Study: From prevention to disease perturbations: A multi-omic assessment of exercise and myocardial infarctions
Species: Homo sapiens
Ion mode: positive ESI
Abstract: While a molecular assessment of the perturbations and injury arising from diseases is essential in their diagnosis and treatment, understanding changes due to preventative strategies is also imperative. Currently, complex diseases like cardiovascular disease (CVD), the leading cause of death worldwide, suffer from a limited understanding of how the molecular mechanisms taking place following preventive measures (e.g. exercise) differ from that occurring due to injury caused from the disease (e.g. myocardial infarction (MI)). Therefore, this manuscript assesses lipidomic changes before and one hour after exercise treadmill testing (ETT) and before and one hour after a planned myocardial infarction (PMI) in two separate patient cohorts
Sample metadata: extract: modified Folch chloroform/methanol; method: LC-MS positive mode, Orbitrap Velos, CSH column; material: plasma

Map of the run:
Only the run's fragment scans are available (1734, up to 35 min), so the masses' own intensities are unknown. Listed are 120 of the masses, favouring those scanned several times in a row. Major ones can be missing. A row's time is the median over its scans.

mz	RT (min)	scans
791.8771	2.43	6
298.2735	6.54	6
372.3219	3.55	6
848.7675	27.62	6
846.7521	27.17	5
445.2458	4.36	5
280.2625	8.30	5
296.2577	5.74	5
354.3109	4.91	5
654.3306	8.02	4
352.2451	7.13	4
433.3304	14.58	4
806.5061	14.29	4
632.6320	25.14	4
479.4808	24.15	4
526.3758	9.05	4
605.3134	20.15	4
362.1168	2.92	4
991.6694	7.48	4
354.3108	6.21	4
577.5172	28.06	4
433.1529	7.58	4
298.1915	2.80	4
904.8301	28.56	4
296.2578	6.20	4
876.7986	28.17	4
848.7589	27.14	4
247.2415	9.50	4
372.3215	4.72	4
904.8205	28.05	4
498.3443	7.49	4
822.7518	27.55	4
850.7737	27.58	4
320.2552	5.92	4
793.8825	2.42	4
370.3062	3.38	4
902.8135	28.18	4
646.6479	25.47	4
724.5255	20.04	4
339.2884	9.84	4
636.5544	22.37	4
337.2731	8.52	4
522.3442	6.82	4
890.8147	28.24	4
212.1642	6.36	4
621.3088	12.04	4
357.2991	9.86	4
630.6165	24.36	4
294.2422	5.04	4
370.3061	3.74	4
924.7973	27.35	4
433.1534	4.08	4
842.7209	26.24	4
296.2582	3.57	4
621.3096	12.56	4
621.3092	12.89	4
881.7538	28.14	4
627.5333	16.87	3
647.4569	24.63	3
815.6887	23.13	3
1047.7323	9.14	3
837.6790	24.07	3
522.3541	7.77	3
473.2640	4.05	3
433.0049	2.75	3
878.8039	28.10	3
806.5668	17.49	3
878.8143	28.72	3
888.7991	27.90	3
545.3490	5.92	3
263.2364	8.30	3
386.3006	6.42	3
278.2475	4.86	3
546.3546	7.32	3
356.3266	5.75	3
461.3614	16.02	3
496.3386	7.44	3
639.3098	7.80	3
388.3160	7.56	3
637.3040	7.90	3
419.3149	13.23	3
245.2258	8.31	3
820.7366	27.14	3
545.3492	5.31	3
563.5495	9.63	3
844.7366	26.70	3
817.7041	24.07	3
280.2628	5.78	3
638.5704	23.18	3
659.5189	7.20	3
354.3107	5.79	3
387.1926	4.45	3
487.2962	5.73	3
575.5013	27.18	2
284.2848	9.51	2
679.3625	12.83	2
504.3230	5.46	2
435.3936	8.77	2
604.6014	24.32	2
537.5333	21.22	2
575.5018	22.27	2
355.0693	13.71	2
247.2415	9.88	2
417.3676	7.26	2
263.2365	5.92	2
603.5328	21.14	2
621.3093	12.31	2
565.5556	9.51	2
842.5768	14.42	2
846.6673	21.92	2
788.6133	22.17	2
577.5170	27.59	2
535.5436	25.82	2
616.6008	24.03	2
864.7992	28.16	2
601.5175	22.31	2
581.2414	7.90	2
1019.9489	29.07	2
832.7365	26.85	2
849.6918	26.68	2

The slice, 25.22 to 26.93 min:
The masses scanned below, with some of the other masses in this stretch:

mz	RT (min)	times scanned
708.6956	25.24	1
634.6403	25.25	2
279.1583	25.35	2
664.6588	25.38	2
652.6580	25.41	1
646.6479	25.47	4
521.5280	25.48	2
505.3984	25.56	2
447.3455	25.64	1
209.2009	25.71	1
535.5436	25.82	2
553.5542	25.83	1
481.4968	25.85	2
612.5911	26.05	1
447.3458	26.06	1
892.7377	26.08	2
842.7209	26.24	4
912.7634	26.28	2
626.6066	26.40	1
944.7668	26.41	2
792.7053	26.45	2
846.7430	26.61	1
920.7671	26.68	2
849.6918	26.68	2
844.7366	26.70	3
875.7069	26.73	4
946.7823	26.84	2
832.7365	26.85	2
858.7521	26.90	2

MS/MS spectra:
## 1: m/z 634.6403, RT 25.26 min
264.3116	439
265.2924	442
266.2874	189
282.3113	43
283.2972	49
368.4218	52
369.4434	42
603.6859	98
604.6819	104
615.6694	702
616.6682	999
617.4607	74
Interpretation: Best ion formula, uncertain: C42H82NO2+. What was isolated is the M+2 isotope of that ion.

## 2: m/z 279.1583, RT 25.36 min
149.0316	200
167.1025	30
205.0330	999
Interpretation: The ion is C16H23O4+. This scan alone may not settle the call. Much of the strong signal is not assigned to this ion.

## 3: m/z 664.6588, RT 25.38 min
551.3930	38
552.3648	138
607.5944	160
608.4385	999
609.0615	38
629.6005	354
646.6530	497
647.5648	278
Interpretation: Best ion formula, uncertain: C43H86NO3+. Much of the strong signal is not assigned to this ion.

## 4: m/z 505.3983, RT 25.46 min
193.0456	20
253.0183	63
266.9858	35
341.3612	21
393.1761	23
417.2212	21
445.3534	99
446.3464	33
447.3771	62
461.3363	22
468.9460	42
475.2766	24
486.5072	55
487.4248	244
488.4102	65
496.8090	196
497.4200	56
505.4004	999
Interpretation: Best ion formula, uncertain: C30H53N2O4+. This scan alone may not settle the call.

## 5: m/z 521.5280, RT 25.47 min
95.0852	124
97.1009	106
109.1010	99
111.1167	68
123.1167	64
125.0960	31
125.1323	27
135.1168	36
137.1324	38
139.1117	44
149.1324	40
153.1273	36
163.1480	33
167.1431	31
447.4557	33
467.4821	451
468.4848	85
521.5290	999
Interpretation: Formula candidates: C35H69O2+, score 0.84. Assuming C35H69O2+: fragment formulas: 467.4821 C31H63O2+, 447.4557 C31H59O+, 167.1431 C11H19O+, 163.1480 C12H19+, 153.1273 C10H17O+, 149.1324 C11H17+, 139.1117 C9H15O+, 137.1324 C10H17+, 135.1168 C10H15+, 125.1323 C9H17+, 125.0960 C8H13O+, 123.1167 C9H15+, 111.1167 C8H15+, 109.1010 C8H13+, 97.1009 C7H13+, 95.0852 C7H11+. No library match.

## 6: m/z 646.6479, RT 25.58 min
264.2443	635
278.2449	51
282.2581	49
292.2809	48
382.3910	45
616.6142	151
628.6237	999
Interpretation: The ion is C43H84NO2+. This scan alone may not settle the call. Much of the strong signal is not assigned to this ion.

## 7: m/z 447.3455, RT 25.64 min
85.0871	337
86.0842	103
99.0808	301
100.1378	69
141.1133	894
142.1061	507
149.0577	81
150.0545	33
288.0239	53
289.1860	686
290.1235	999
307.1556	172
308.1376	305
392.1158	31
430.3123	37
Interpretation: Best ion formula, uncertain: C28H47O4+. This scan alone may not settle the call. Much of the strong signal is not assigned to this ion.

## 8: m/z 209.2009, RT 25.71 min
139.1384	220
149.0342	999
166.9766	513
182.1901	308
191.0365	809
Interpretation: The ion is C13H25N2+. This scan alone may not settle the call. Much of the strong signal is not assigned to this ion.

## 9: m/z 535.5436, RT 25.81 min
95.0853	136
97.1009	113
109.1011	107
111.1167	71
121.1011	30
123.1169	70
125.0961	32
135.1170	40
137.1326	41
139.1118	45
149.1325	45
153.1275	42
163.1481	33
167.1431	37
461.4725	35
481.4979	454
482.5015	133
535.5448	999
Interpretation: Best ion formula, uncertain: C36H71O2+. This scan alone may not settle the call. Confidence 0.85.
Candidates for C36H70O2 [M+H]+, with the chance of each:
octadecyl octadec-10-enoate, CCCCCCCC=CCCCCCCCCC(=O)OCCCCCCCCCCCCCCCCCC 4%
tetradecyl (Z)-docos-13-enoate, CCCCCCCCC=CCCCCCCCCCCCC(=O)OCCCCCCCCCCCCCC 3%
[(Z)-docos-13-enyl] tetradecanoate, CCCCCCCCC=CCCCCCCCCCCCCOC(=O)CCCCCCCCCCCCC 3%
other 90%
Peak formulas, by exact mass:
95.0853 C7H11+
97.1009 C7H13+
109.1011 C8H13+
111.1167 C8H15+
121.1011 C9H13+
123.1169 C9H15+
125.0961 C8H13O+
135.1170 C10H15+
137.1326 C10H17+
139.1118 C9H15O+
149.1325 C11H17+
153.1275 C10H17O+
163.1481 C12H19+
167.1431 C11H19O+
461.4725 C32H61O+ (loss of C4H10O)
481.4979 C32H65O2+ (loss of C4H6)
535.5448 C36H71O2+ precursor

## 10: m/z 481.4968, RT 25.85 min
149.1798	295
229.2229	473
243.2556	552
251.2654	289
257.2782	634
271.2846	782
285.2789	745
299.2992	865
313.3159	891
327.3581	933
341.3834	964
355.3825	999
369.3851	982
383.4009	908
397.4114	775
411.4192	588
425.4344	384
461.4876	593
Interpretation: Best ion formula, uncertain: C32H65O2+. This scan alone may not settle the call. Much of the strong signal is not assigned to this ion.

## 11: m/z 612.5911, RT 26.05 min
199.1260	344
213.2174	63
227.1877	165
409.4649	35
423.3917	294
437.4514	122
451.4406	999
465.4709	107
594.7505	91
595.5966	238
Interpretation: Best ion formula, uncertain: C38H78NO4+.

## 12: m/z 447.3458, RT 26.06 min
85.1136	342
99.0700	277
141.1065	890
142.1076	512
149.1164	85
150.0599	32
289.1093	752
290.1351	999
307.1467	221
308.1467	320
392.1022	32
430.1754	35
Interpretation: Best ion formula, uncertain: C28H47O4+. This scan alone may not settle the call. Much of the strong signal is not assigned to this ion.

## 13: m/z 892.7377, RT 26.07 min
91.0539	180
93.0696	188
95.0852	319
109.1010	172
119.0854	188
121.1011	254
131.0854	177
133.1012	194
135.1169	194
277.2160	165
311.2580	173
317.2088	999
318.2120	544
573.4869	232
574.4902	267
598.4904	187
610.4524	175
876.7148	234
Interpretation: The ion is C57H98NO6+. Confidence 0.91.
Peak formulas, by exact mass:
91.0539 C7H7+
93.0696 C7H9+
95.0852 C7H11+
109.1010 C8H13+
119.0854 C9H11+
121.1011 C9H13+
131.0854 C10H11+
133.1012 C10H13+
135.1169 C10H15+
277.2160 C18H29O2+
311.2580 C19H35O3+
573.4869 C37H65O4+

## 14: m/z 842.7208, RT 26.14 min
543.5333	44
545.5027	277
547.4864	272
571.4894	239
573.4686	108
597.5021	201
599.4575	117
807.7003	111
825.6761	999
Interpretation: Best ion formula, uncertain: C53H96NO6+.

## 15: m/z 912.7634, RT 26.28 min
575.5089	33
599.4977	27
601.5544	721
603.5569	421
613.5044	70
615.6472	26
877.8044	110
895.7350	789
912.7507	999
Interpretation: Best ion formula, uncertain: C57H102NO7+.
Peak formulas, by exact mass:
601.5544 C40H73O3+
603.5569 C36H75O6+
613.5044 C36H69O7+
895.7350 C57H99O7+ (loss of NH3)

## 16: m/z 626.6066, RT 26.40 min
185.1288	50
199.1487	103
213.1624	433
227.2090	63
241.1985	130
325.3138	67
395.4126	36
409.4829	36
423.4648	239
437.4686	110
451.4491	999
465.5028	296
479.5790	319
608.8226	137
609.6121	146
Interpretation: Best ion formula, uncertain: C39H80NO4+.

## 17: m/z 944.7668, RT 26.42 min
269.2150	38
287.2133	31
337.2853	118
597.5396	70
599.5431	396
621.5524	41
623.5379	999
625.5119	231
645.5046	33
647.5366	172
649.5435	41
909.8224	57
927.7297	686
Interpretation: Best ion formula, uncertain: C61H102NO6+. Confidence 0.79.
Peak formulas, by exact mass:
597.5396 C44H69+
599.5431 C43H69N+•
623.5379 C42H71O3+

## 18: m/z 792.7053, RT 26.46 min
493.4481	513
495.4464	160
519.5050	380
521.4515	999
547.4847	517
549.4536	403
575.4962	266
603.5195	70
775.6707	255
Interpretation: The ion is C49H94NO6+.

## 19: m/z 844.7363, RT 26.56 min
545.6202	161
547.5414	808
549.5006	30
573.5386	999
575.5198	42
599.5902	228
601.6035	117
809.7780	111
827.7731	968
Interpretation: The ion is C53H98NO6+. This scan alone may not settle the call. Much of the strong signal is not assigned to this ion.

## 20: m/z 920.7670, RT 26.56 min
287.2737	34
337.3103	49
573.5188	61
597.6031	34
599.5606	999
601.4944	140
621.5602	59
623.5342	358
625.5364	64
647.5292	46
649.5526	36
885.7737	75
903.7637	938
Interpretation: Best ion formula, uncertain: C59H102NO6+. Confidence 0.81.
Peak formulas, by exact mass:
337.3103 C22H41O2+
599.5606 C37H75O5+
621.5602 C43H73O2+
903.7637 C59H101NO5+•

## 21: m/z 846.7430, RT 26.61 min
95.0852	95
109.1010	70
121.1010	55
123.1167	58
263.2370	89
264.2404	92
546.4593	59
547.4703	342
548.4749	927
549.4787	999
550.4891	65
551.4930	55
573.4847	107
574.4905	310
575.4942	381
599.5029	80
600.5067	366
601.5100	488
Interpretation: The ion is C53H98NO6+. What was isolated is the M+2 isotope of that ion.

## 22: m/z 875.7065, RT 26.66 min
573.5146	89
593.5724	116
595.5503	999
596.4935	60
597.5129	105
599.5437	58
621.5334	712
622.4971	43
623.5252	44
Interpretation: The ion is C55H96NaO6+. This scan alone may not settle the call.

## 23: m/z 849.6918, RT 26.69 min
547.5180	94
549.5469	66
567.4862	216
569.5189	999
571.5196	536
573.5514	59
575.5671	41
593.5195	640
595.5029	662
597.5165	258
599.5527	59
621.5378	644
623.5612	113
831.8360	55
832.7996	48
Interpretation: The ion is C53H94NaO6+. This scan alone may not settle the call.

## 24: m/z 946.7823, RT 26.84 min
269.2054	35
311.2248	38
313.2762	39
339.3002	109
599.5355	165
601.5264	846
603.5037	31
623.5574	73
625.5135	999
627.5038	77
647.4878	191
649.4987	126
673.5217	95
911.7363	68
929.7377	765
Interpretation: The ion is C61H104NO6+.

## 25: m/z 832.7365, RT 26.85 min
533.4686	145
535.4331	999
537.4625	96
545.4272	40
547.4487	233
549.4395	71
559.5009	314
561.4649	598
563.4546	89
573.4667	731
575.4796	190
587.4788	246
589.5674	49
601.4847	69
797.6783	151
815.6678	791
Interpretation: Best ion formula, uncertain: C52H98NO6+.

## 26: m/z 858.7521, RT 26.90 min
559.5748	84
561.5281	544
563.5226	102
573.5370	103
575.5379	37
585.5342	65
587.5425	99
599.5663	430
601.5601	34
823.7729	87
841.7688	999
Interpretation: The ion is C54H100NO6+. This scan alone may not settle the call.

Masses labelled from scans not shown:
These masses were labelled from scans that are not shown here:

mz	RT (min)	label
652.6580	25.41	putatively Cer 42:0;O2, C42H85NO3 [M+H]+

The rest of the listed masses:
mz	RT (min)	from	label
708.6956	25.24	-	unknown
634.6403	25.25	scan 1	perhaps an isotope peak of C42H82NO2+
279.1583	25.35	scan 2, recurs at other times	probably C16H23O4+ (the spectrum may be mixed) (perhaps background, or a peak's tail)
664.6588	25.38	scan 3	tentatively C43H86NO3+ (the spectrum may be mixed)
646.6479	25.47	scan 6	probably C43H84NO2+ (the spectrum may be mixed)
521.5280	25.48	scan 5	unknown
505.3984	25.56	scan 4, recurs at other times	tentatively C30H53N2O4+ (perhaps background, or a peak's tail)
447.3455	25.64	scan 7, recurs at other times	tentatively C28H47O4+ (the spectrum may be mixed) (perhaps background, or a peak's tail)
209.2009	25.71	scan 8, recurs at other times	probably C13H25N2+ (the spectrum may be mixed) (perhaps background, or a peak's tail)
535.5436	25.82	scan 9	tentatively C36H71O2+
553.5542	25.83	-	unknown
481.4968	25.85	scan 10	tentatively C32H65O2+ (the spectrum may be mixed)
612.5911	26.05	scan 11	tentatively C38H78NO4+
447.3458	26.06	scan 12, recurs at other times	tentatively C28H47O4+ (the spectrum may be mixed) (perhaps background, or a peak's tail)
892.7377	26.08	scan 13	C57H98NO6+
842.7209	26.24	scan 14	tentatively C53H96NO6+
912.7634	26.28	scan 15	tentatively C57H102NO7+
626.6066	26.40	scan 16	tentatively C39H80NO4+
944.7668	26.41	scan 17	tentatively C61H102NO6+
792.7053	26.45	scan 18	probably C49H94NO6+
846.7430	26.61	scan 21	perhaps an isotope peak of C53H98NO6+
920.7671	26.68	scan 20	tentatively C59H102NO6+
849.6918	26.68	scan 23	probably C53H94NaO6+
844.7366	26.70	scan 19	probably C53H98NO6+ (the spectrum may be mixed)
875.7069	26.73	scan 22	probably C55H96NaO6+
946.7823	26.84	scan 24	probably C61H104NO6+
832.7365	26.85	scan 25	tentatively C52H98NO6+
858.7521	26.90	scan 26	probably C54H100NO6+